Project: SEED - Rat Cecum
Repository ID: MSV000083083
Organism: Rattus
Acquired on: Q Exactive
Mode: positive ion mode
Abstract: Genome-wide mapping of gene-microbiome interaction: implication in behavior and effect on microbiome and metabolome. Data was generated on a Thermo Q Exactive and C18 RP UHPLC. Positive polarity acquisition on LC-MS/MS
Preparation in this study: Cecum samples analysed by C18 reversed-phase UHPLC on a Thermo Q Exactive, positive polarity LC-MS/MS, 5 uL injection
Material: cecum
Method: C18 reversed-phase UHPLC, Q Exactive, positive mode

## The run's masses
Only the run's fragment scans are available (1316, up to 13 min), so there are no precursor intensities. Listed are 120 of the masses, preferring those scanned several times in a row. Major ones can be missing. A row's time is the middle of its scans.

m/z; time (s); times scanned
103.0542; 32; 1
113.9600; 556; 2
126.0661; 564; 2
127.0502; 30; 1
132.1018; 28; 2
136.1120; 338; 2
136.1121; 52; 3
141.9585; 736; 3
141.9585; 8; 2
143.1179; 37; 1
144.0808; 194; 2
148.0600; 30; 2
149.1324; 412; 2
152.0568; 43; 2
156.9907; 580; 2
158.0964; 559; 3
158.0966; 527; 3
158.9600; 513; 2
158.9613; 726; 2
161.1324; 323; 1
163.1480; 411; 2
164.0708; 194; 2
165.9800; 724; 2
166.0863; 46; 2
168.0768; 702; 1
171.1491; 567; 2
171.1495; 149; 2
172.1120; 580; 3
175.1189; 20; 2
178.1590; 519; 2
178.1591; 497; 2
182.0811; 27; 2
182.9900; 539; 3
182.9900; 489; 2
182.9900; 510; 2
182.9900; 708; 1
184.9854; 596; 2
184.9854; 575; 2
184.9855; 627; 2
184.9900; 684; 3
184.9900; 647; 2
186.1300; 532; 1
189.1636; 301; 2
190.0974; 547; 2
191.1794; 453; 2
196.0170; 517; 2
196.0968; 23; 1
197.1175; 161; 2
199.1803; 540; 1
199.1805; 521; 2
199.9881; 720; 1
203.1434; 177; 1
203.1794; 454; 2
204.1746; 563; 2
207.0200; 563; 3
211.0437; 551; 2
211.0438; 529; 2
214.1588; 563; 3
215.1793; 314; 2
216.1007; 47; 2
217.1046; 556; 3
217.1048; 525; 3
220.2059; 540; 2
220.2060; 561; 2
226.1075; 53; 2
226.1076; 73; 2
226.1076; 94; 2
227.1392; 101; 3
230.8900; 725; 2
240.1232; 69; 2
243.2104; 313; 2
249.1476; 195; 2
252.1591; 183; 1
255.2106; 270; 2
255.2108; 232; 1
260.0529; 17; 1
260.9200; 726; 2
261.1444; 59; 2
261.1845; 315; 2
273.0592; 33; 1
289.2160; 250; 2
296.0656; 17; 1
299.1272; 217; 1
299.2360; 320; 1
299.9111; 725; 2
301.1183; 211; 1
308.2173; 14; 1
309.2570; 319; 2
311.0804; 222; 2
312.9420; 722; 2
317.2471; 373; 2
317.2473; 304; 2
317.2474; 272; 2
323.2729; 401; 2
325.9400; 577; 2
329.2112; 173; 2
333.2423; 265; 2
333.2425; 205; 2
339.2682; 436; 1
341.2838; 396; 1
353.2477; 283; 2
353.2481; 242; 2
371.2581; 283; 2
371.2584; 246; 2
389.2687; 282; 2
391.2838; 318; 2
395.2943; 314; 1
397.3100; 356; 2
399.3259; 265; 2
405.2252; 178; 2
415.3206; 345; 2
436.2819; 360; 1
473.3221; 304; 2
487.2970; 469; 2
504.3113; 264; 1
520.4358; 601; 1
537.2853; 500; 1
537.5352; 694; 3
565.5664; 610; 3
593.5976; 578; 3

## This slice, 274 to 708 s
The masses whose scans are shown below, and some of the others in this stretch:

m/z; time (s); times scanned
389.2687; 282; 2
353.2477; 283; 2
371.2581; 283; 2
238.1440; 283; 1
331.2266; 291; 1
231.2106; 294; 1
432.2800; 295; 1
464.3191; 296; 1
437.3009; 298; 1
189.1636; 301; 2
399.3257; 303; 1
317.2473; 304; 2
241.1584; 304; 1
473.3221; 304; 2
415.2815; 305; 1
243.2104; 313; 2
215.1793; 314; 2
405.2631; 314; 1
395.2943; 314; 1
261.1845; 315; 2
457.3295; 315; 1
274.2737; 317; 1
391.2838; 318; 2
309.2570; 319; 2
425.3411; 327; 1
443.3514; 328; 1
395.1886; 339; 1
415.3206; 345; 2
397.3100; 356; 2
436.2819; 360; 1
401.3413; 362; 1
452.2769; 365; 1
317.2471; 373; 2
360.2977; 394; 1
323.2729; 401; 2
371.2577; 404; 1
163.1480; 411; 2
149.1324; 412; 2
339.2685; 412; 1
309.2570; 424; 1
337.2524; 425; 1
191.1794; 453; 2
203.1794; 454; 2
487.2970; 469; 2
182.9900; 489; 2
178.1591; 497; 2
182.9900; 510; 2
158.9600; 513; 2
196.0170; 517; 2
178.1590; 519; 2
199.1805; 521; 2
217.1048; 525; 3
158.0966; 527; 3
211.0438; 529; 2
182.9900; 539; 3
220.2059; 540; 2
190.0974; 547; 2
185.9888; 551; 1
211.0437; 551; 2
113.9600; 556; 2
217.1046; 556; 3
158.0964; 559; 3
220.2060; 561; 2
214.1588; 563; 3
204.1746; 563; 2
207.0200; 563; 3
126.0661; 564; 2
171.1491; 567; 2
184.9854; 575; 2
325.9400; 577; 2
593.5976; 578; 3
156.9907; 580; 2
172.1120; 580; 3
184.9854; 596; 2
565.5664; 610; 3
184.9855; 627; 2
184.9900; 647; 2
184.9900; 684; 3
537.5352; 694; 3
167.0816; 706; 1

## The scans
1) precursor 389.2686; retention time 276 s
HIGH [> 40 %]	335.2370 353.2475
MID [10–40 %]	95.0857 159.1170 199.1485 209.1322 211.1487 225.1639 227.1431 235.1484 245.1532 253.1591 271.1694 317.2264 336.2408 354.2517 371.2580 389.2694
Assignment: Likely 7-Ketodeoxycholic acid, CC(CCC(=O)O)C1CCC2C3C(=O)CC4CC(O)CCC4(C)C3CC(O)C12C (C24H38O5, [M+H-H2O]+). (p = 0.75). Likely class: Steroids and steroid derivatives.
Candidates, with the chance of each:
  7-Ketodeoxycholic acid, CC(CCC(=O)O)C1CCC2C3C(=O)CC4CC(O)CCC4(C)C3CC(O)C12C as [M+H-H2O]+, p=75%
  9(11),(5beta)-Cholenic acid-3alpha-ol-12-one, CC(CCC(=O)O)C1CCC2C3CCC4CC(O)CCC4(C)C3=CC(=O)C12C as [M+H]+, p=4%
  something else, p=21%
Annotated peaks:
  95.0857 = C7H11+
  159.1170 = C12H15+
  199.1485 = C15H19+
  209.1322 = C16H17+
  211.1487 = C16H19+
  225.1639 = C17H21+
  227.1431 = C16H19O+
  245.1532 = C16H21O2+
  271.1694 = C18H23O2+
  317.2264 = C24H29+
  335.2370 = C24H31O+ (3 H2O lost)
  353.2475 = C24H33O2+ (2 H2O lost)
  371.2580 = C24H35O3+ (H2O lost)
  389.2694 = C24H37O4+ (precursor)

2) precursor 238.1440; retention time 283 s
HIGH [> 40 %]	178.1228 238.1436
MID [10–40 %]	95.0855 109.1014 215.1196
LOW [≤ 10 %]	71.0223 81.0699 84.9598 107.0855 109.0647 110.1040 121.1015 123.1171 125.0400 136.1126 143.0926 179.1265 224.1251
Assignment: Best ion formula, uncertain: C13H20NO3+. (p = 0.58).
Annotated peaks:
  81.0699 = C6H9+
  95.0855 = C7H11+
  109.0647 = C7H9O+
  109.1014 = C8H13+
  136.1126 = C9H14N+
  178.1228 = C11H16NO+ (C2H4O2 lost)
  238.1436 = C13H20NO3+ (precursor)

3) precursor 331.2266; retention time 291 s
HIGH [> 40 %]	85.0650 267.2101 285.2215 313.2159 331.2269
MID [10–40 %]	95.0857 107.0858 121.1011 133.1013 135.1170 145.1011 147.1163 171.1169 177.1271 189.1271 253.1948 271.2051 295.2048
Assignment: C21H31O3+; most likely C21H30O3 as [M+H]+. No structure assigned. (p = 0.88).
Candidates for C21H30O3 [M+H]+, with the chance of each:
  4beta,5beta-Epoxypregnane-3,20-dione, CC(=O)C1CCC2C3CCC45OC4C(=O)CCC5(C)C3CCC12C, p=30%
  something else, p=70%
Annotated peaks:
  85.0650 = C5H9O+
  95.0857 = C7H11+
  107.0858 = C8H11+
  121.1011 = C9H13+
  133.1013 = C10H13+
  135.1170 = C10H15+
  145.1011 = C11H13+
  147.1163 = C11H15+
  171.1169 = C13H15+
  177.1271 = C12H17O+
  189.1271 = C13H17O+
  253.1948 = C19H25+ (C2H6O3 lost)
  267.2101 = C20H27+ (CH2O2 + H2O lost)
  271.2051 = C19H27O+ (C2H4O2 lost)
  285.2215 = C20H29O+ (CH2O2 lost)
  295.2048 = C21H27O+ (2 H2O lost)
  313.2159 = C21H29O2+ (H2O lost)
  331.2269 = C21H31O3+ (precursor)

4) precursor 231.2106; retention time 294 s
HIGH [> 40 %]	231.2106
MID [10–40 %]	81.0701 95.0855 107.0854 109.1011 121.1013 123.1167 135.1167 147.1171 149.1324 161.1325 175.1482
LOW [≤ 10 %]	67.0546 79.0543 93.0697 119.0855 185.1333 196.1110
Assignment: The ion is C17H27+. (p = 1.00).
Annotated peaks:
  67.0546 = C5H7+
  79.0543 = C6H7+
  81.0701 = C6H9+
  93.0697 = C7H9+
  95.0855 = C7H11+
  107.0854 = C8H11+
  109.1011 = C8H13+
  119.0855 = C9H11+
  121.1013 = C9H13+
  123.1167 = C9H15+
  135.1167 = C10H15+ (C7H12 lost)
  147.1171 = C11H15+ (C6H12 lost)
  149.1324 = C11H17+ (C6H10 lost)
  161.1325 = C12H17+ (C5H10 lost)
  175.1482 = C13H19+ (C4H8 lost)
  231.2106 = C17H27+ (precursor)

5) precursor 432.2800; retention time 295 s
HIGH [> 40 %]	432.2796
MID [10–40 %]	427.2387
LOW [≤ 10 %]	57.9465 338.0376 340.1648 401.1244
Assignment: Best ion formula, uncertain: C24H40NaO5+. What was isolated is the M+1 isotope of that ion.

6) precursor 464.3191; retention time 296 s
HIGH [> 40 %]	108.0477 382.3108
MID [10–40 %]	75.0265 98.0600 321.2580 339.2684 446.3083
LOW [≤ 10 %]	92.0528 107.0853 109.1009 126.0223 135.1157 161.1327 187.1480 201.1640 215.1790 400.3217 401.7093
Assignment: Best ion formula, uncertain: C27H46NO3S+. (p = 0.80).
Annotated peaks:
  75.0265 = C3H7S+
  92.0528 = C3H10NS+
  98.0600 = C5H8NO+
  107.0853 = C8H11+
  108.0477 = C3H10NOS+
  109.1009 = C8H13+
  126.0223 = C2H8NO3S+
  161.1327 = C12H17+
  187.1480 = C14H19+
  201.1640 = C15H21+
  215.1790 = C16H23+
  321.2580 = C24H33+
  339.2684 = C24H35O+
  382.3108 = C26H40NO+
  400.3217 = C26H42NO2+ (CH4OS lost)
  446.3083 = C27H44NO2S+ (H2O lost)

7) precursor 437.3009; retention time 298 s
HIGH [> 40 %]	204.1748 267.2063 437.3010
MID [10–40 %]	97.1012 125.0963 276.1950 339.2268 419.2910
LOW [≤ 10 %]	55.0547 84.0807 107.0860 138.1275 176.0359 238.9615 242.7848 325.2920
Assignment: The ion is C24H41N2O5+. (p = 0.93).
Annotated peaks:
  55.0547 = C4H7+
  84.0807 = C5H10N+
  97.1012 = C7H13+
  107.0860 = C8H11+
  125.0963 = C8H13O+
  138.1275 = C9H16N+
  204.1748 = C14H22N+
  267.2063 = C15H27N2O2+
  276.1950 = C17H26NO2+
  339.2268 = C18H31N2O4+ (C6H10O lost)
  419.2910 = C24H39N2O4+ (H2O lost)
  437.3010 = C24H41N2O5+ (precursor)

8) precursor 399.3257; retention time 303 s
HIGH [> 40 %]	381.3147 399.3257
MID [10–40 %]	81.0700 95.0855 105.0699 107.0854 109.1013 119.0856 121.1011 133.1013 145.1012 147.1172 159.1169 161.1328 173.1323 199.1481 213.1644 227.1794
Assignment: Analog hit: Lithocholic acid | CC(CCC(=O)O)C1CCC2C3CCC4CC(O)CCC4(C)C3CCC12C | [M+H-2H2O]+ | delta +58.0419 | +C3H6O. Ion formula C27H43O2+. The formula is firmer than the structure.
Annotated peaks:
  81.0700 = C6H9+
  95.0855 = C7H11+
  105.0699 = C8H9+
  107.0854 = C8H11+
  109.1013 = C8H13+
  119.0856 = C9H11+
  121.1011 = C9H13+
  133.1013 = C10H13+
  145.1012 = C11H13+
  147.1172 = C11H15+
  159.1169 = C12H15+
  161.1328 = C12H17+
  173.1323 = C13H17+
  199.1481 = C15H19+
  213.1644 = C16H21+
  227.1794 = C17H23+
  381.3147 = C27H41O+ (H2O lost)
  399.3257 = C27H43O2+ (precursor)

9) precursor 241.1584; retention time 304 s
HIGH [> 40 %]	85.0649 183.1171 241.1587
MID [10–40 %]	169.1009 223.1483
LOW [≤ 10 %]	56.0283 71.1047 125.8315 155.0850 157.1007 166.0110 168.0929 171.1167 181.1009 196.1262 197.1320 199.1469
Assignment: The ion is C17H21O+. (p = 0.99).
Annotated peaks:
  85.0649 = C5H9O+
  155.0850 = C12H11+ (C5H10O lost)
  157.1007 = C12H13+ (C5H8O lost)
  169.1009 = C13H13+ (C4H8O lost)
  171.1167 = C13H15+ (C4H6O lost)
  181.1009 = C14H13+ (C3H8O lost)
  183.1171 = C14H15+ (C3H6O lost)
  197.1320 = C15H17+ (C2H4O lost)
  223.1483 = C17H19+ (H2O lost)
  241.1587 = C17H21O+ (precursor)

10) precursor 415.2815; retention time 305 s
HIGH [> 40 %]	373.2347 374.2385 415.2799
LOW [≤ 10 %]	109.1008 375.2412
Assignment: C24H40NaO4+; most likely C24H40O4 as [M+Na]+. No structure assigned. (p = 0.90).
Annotated peaks:
  373.2347 = C21H34NaO4+ (C3H6 lost)
  415.2799 = C24H40NaO4+ (precursor)

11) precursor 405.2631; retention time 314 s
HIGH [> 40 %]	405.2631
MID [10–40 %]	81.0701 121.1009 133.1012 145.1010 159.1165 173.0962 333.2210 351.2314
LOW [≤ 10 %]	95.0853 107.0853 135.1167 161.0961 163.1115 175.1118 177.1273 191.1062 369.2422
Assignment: C24H37O5+; most likely C24H36O5 as [M+H]+. No structure assigned. (p = 0.94). Likely class: Steroids and steroid derivatives.
Annotated peaks:
  81.0701 = C6H9+
  95.0853 = C7H11+
  107.0853 = C8H11+
  121.1009 = C9H13+
  133.1012 = C10H13+
  135.1167 = C10H15+
  145.1010 = C11H13+
  159.1165 = C12H15+
  161.0961 = C11H13O+
  163.1115 = C11H15O+
  173.0962 = C12H13O+
  175.1118 = C12H15O+
  177.1273 = C12H17O+
  191.1062 = C12H15O2+
  333.2210 = C24H29O+
  351.2314 = C24H31O2+ (3 H2O lost)
  369.2422 = C24H33O3+ (2 H2O lost)
  405.2631 = C24H37O5+ (precursor)

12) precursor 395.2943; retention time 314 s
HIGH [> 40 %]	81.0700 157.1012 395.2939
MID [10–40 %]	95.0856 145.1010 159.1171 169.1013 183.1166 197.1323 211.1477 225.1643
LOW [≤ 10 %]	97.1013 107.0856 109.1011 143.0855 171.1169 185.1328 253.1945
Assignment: The ion is C27H39O2+. (p = 0.99).
Annotated peaks:
  81.0700 = C6H9+
  95.0856 = C7H11+
  97.1013 = C7H13+
  107.0856 = C8H11+
  109.1011 = C8H13+
  143.0855 = C11H11+
  145.1010 = C11H13+
  157.1012 = C12H13+
  159.1171 = C12H15+
  169.1013 = C13H13+
  171.1169 = C13H15+
  183.1166 = C14H15+
  185.1328 = C14H17+
  197.1323 = C15H17+
  211.1477 = C16H19+
  225.1643 = C17H21+
  253.1945 = C19H25+
  395.2939 = C27H39O2+ (precursor)

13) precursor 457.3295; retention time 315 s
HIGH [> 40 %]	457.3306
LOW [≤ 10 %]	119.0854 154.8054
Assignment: Best ion formula, uncertain: C29H45O4+. This scan alone may not settle the call. (p = 0.74).
Annotated peaks:
  119.0854 = C9H11+
  457.3306 = C29H45O4+ (precursor)

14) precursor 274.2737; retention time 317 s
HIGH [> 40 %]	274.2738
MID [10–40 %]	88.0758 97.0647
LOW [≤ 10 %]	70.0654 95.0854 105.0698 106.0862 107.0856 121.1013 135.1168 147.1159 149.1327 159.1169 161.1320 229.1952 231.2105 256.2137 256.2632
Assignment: The ion is C16H36NO2+. (p = 1.00). Likely class: Fatty Acyls.
Annotated peaks:
  95.0854 = C7H11+
  97.0647 = C6H9O+
  107.0856 = C8H11+
  121.1013 = C9H13+
  135.1168 = C10H15+
  149.1327 = C11H17+
  256.2632 = C16H34NO+ (H2O lost)
  274.2738 = C16H36NO2+ (precursor)

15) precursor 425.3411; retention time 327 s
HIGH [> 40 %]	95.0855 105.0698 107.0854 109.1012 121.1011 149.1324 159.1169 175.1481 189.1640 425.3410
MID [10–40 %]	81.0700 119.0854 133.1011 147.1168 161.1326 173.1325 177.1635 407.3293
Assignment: The ion is C29H45O2+. (p = 0.99).
Annotated peaks:
  81.0700 = C6H9+
  95.0855 = C7H11+
  105.0698 = C8H9+
  107.0854 = C8H11+
  109.1012 = C8H13+
  119.0854 = C9H11+
  121.1011 = C9H13+
  133.1011 = C10H13+
  147.1168 = C11H15+
  149.1324 = C11H17+
  159.1169 = C12H15+
  161.1326 = C12H17+
  173.1325 = C13H17+
  175.1481 = C13H19+
  177.1635 = C13H21+
  189.1640 = C14H21+
  425.3410 = C29H45O2+ (precursor)

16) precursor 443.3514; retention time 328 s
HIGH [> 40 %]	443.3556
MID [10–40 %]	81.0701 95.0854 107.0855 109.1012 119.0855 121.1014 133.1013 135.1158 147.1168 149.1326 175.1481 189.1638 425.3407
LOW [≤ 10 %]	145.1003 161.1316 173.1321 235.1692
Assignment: Level 3: related to the [M+H-2H2O]+ ion of Obeticholic acid, CCC1C(O)C2C3CCC(C(C)CCC(=O)O)C3(C)CCC2C2(C)CCC(O)CC12, with +C3H6O (+58.0419 Da). Ion formula C29H47O3+. The link is tentative.
Annotated peaks:
  81.0701 = C6H9+
  95.0854 = C7H11+
  107.0855 = C8H11+
  109.1012 = C8H13+
  119.0855 = C9H11+
  121.1014 = C9H13+
  133.1013 = C10H13+
  145.1003 = C11H13+
  147.1168 = C11H15+
  149.1326 = C11H17+
  161.1316 = C12H17+
  173.1321 = C13H17+
  175.1481 = C13H19+
  189.1638 = C14H21+
  235.1692 = C15H23O2+
  443.3556 = C29H47O3+ (precursor)

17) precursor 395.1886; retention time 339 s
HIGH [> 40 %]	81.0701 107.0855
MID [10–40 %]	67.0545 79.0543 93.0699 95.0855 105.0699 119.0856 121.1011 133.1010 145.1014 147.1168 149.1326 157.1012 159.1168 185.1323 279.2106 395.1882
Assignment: Ranked ion formulas (unconfirmed): C21H31O5S+, score 0.39. By mass alone: 159.1168 C12H15+, 157.1012 C12H13+, 149.1326 C11H17+, 147.1168 C11H15+, 145.1014 C11H13+, 133.1010 C10H13+, 121.1011 C9H13+, 119.0856 C9H11+, 107.0855 C8H11+, 105.0699 C8H9+, 95.0855 C7H11+, 93.0699 C7H9+, 81.0701 C6H9+, 79.0543 C6H7+, 67.0545 C5H7+.

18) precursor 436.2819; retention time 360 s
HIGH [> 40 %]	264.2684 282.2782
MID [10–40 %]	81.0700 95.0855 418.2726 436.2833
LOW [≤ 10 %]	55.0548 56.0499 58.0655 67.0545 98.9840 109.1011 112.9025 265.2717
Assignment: A weak lead: LPE O-16:2, C21H42NO6P, [M+H]+. (p = 0.68).
Annotated peaks:
  55.0548 = C4H7+
  56.0499 = C3H6N+
  58.0655 = C3H8N+
  67.0545 = C5H7+
  81.0700 = C6H9+
  95.0855 = C7H11+
  98.9840 = H4O4P+
  109.1011 = C8H13+
  264.2684 = C18H34N+
  282.2782 = C18H36NO+
  418.2726 = C21H41NO5P+ (H2O lost)
  436.2833 = C21H43NO6P+ (precursor)

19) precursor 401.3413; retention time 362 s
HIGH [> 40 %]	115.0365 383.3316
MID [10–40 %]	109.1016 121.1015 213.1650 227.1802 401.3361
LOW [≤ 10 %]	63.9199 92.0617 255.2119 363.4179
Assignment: The ion is C27H45O2+. (p = 0.98). Likely class: Steroids and steroid derivatives. This scan alone may not settle the call.
Candidates, with the chance of each:
  5beta-cholestane-3alpha,7alpha,12alpha,26-tetrol, CC(CO)CCCC(C)C1CCC2C3C(O)CC4CC(O)CCC4(C)C3CC(O)C12C as [M+H-2H2O]+, p=28%
  27alpha-Hydroxy-8-dehydrocholesterol, CC(CO)CCCC(C)C1CCC2C3=C(CCC21C)C1(C)CCC(O)CC1=CC3 as [M+H]+, p=7%
  cholesta-5,7-dien-3beta,25-diol, CC(CCCC(C)(C)O)C1CCC2C3=CC=C4CC(O)CCC4(C)C3CCC21C as [M+H]+, p=5%
  cholesta-5,7-dien-3beta,24S-diol, CC(C)C(O)CCC(C)C1CCC2C3=CC=C4CC(O)CCC4(C)C3CCC21C as [M+H]+, p=5%
  CC(CO)CCCC(C)C1CC(O)C2=C3CCC4CC(O)CCC4(C)C3CCC21C as [M+H-H2O]+, p=4%
  something else, p=51%
Annotated peaks:
  109.1016 = C8H13+
  121.1015 = C9H13+
  227.1802 = C17H23+
  383.3316 = C27H43O+ (H2O lost)

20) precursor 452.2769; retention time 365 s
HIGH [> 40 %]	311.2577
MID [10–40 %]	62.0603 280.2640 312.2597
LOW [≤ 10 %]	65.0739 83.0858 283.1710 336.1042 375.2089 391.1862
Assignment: lysophosphatidylethanolamine; LPE 16:1; C21H42NO7P; [M+H]+.
Annotated peaks:
  62.0603 = C2H8NO+
  83.0858 = C6H11+
  280.2640 = C18H34NO+
  311.2577 = C19H35O3+

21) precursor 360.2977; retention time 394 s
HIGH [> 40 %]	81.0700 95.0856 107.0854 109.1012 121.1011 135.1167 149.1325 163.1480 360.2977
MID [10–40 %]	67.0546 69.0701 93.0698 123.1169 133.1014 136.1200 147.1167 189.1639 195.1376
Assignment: [M+H-H2O]+ of C24H40O3; a weak lead is Lithocholic acid, CC(CCC(=O)O)C1CCC2C3CCC4CC(O)CCC4(C)C3CCC12C or something close to it. What was isolated is the M+1 isotope of that ion. (p = 0.65)

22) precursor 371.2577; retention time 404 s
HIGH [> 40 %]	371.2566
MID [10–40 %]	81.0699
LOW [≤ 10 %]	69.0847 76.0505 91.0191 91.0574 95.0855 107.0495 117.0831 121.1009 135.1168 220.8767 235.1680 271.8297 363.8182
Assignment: Best ion formula, uncertain: C24H35O3+. (p = 0.87).
Annotated peaks:
  81.0699 = C6H9+
  95.0855 = C7H11+
  107.0495 = C7H7O+
  121.1009 = C9H13+
  135.1168 = C10H15+
  371.2566 = C24H35O3+ (precursor)

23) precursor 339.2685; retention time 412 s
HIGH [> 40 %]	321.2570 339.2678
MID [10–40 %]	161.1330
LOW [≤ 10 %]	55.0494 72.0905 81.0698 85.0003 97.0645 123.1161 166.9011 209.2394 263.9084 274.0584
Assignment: Best ion formula, uncertain: C24H35O+. This scan alone may not settle the call. (p = 0.77).
Candidates for C24H34O [M+H]+, with the chance of each:
  C=C1CCCCC1=CC=C1CCCC2(C)C1CCC2C(C)C=CC=O, p=6%
  C=C1CC2(CC)C(CCC23OCCC3=C)C2CCC3=CCCCC3C12, p=5%
  something else, p=89%
Annotated peaks:
  81.0698 = C6H9+
  97.0645 = C6H9O+
  123.1161 = C9H15+
  161.1330 = C12H17+
  321.2570 = C24H33+ (H2O lost)
  339.2678 = C24H35O+ (precursor)

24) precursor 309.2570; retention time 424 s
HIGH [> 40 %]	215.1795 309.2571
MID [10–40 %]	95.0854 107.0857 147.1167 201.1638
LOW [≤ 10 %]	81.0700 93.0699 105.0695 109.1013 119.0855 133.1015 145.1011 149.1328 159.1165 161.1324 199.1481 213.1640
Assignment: Best ion formula, uncertain: C23H33+. (p = 0.78).
Annotated peaks:
  81.0700 = C6H9+
  93.0699 = C7H9+
  95.0854 = C7H11+
  105.0695 = C8H9+
  107.0857 = C8H11+
  109.1013 = C8H13+
  119.0855 = C9H11+
  133.1015 = C10H13+
  145.1011 = C11H13+
  147.1167 = C11H15+
  149.1328 = C11H17+
  159.1165 = C12H15+
  161.1324 = C12H17+
  199.1481 = C15H19+
  201.1638 = C15H21+
  213.1640 = C16H21+ (C7H12 lost)
  215.1795 = C16H23+ (C7H10 lost)
  309.2571 = C23H33+ (precursor)

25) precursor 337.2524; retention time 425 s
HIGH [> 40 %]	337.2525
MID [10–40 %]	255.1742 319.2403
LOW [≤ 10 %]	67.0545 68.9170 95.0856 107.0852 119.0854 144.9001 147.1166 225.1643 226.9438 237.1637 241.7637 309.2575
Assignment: The ion is C24H33O+. (p = 0.96).
Annotated peaks:
  67.0545 = C5H7+
  95.0856 = C7H11+
  107.0852 = C8H11+
  119.0854 = C9H11+
  147.1166 = C11H15+
  225.1643 = C17H21+
  237.1637 = C18H21+
  255.1742 = C18H23O+ (C6H10 lost)
  309.2575 = C23H33+ (CO lost)
  337.2525 = C24H33O+ (precursor)

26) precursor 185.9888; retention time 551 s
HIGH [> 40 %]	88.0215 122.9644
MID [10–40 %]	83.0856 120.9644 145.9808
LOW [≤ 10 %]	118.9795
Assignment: Likely inorganic or metal-containing ion. (p = 0.80)

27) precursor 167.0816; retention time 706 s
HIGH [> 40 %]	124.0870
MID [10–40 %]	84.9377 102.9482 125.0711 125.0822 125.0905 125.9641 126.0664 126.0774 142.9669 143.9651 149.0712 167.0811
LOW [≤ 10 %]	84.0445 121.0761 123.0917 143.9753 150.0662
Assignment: Best ion formula, uncertain: C8H11N2O2+. The call may need more than this one scan. Much of the strong signal is not assigned to this ion.

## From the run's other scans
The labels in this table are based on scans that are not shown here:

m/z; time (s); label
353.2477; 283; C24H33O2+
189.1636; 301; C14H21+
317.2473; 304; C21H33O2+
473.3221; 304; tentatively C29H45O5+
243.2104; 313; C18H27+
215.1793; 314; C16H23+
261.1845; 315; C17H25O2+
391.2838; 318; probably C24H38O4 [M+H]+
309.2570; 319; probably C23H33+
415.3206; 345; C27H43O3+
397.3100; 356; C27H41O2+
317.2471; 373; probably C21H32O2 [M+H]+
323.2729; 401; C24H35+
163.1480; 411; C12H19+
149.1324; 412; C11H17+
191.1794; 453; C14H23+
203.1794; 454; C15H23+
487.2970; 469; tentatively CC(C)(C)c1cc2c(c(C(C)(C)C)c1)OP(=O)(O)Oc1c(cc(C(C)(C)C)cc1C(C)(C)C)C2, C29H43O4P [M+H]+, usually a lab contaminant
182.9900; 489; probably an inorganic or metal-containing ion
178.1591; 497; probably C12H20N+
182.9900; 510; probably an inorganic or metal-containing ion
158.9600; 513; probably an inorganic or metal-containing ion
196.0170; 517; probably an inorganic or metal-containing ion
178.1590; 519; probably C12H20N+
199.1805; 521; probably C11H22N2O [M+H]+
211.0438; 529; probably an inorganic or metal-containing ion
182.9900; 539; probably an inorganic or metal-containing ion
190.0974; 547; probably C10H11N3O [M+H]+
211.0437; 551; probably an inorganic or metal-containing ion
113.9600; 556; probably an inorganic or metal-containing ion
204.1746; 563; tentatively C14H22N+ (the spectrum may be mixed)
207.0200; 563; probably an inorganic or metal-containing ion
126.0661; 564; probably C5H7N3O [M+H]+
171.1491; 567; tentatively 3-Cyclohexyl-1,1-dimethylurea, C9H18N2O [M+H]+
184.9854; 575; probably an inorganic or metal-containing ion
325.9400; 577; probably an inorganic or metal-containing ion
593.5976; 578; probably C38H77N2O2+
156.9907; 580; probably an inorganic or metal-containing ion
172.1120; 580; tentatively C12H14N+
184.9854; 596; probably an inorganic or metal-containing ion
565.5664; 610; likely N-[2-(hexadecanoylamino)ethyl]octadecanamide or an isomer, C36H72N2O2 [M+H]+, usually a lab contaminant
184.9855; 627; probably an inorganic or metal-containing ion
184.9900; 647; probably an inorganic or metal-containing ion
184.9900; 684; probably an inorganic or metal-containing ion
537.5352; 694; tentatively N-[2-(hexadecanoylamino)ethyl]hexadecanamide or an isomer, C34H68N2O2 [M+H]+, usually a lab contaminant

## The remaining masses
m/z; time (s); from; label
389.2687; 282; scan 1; likely 7-Ketodeoxycholic acid, C24H38O5 [M+H-H2O]+
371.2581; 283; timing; probably [M+H-2H2O]+ of the molecule that gives 389.2687 (likely 7-Ketodeoxycholic acid)
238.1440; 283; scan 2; tentatively C13H20NO3+
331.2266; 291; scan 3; probably C21H30O3 [M+H]+
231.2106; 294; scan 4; C17H27+
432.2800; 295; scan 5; perhaps an isotope peak of C24H40NaO5+
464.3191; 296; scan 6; tentatively C27H46NO3S+
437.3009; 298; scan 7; C24H41N2O5+
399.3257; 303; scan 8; C27H43O2+
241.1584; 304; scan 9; C17H21O+
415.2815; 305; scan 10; probably C24H40O4 [M+Na]+
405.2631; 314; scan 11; probably C24H36O5 [M+H]+
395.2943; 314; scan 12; C27H39O2+
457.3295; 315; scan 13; tentatively C29H45O4+
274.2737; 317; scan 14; C16H36NO2+
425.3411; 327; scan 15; C29H45O2+
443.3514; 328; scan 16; C29H47O3+
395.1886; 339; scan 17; not assigned
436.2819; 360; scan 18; tentatively LPE O-16:2, C21H42NO6P [M+H]+
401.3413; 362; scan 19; probably C27H45O2+
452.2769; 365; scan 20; LPE 16:1, C21H42NO7P [M+H]+
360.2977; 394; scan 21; perhaps an isotope peak of C24H39O2+
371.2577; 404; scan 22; tentatively C24H35O3+
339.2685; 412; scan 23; tentatively C24H35O+
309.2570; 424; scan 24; tentatively C23H33+
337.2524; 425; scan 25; C24H33O+
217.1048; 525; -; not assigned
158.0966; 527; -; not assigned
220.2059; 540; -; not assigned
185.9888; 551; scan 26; probably an inorganic or metal-containing ion
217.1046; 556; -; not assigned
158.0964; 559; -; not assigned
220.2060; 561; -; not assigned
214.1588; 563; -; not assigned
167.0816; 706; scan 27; tentatively C8H11N2O2+ (the spectrum may be mixed)

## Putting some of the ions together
- At 282 s, 2 masses probably come from one molecule, likely 7-Ketodeoxycholic acid (C24H38O5): 389.2687 [M+H-H2O]+ and 371.2581 [M+H-2H2O]+.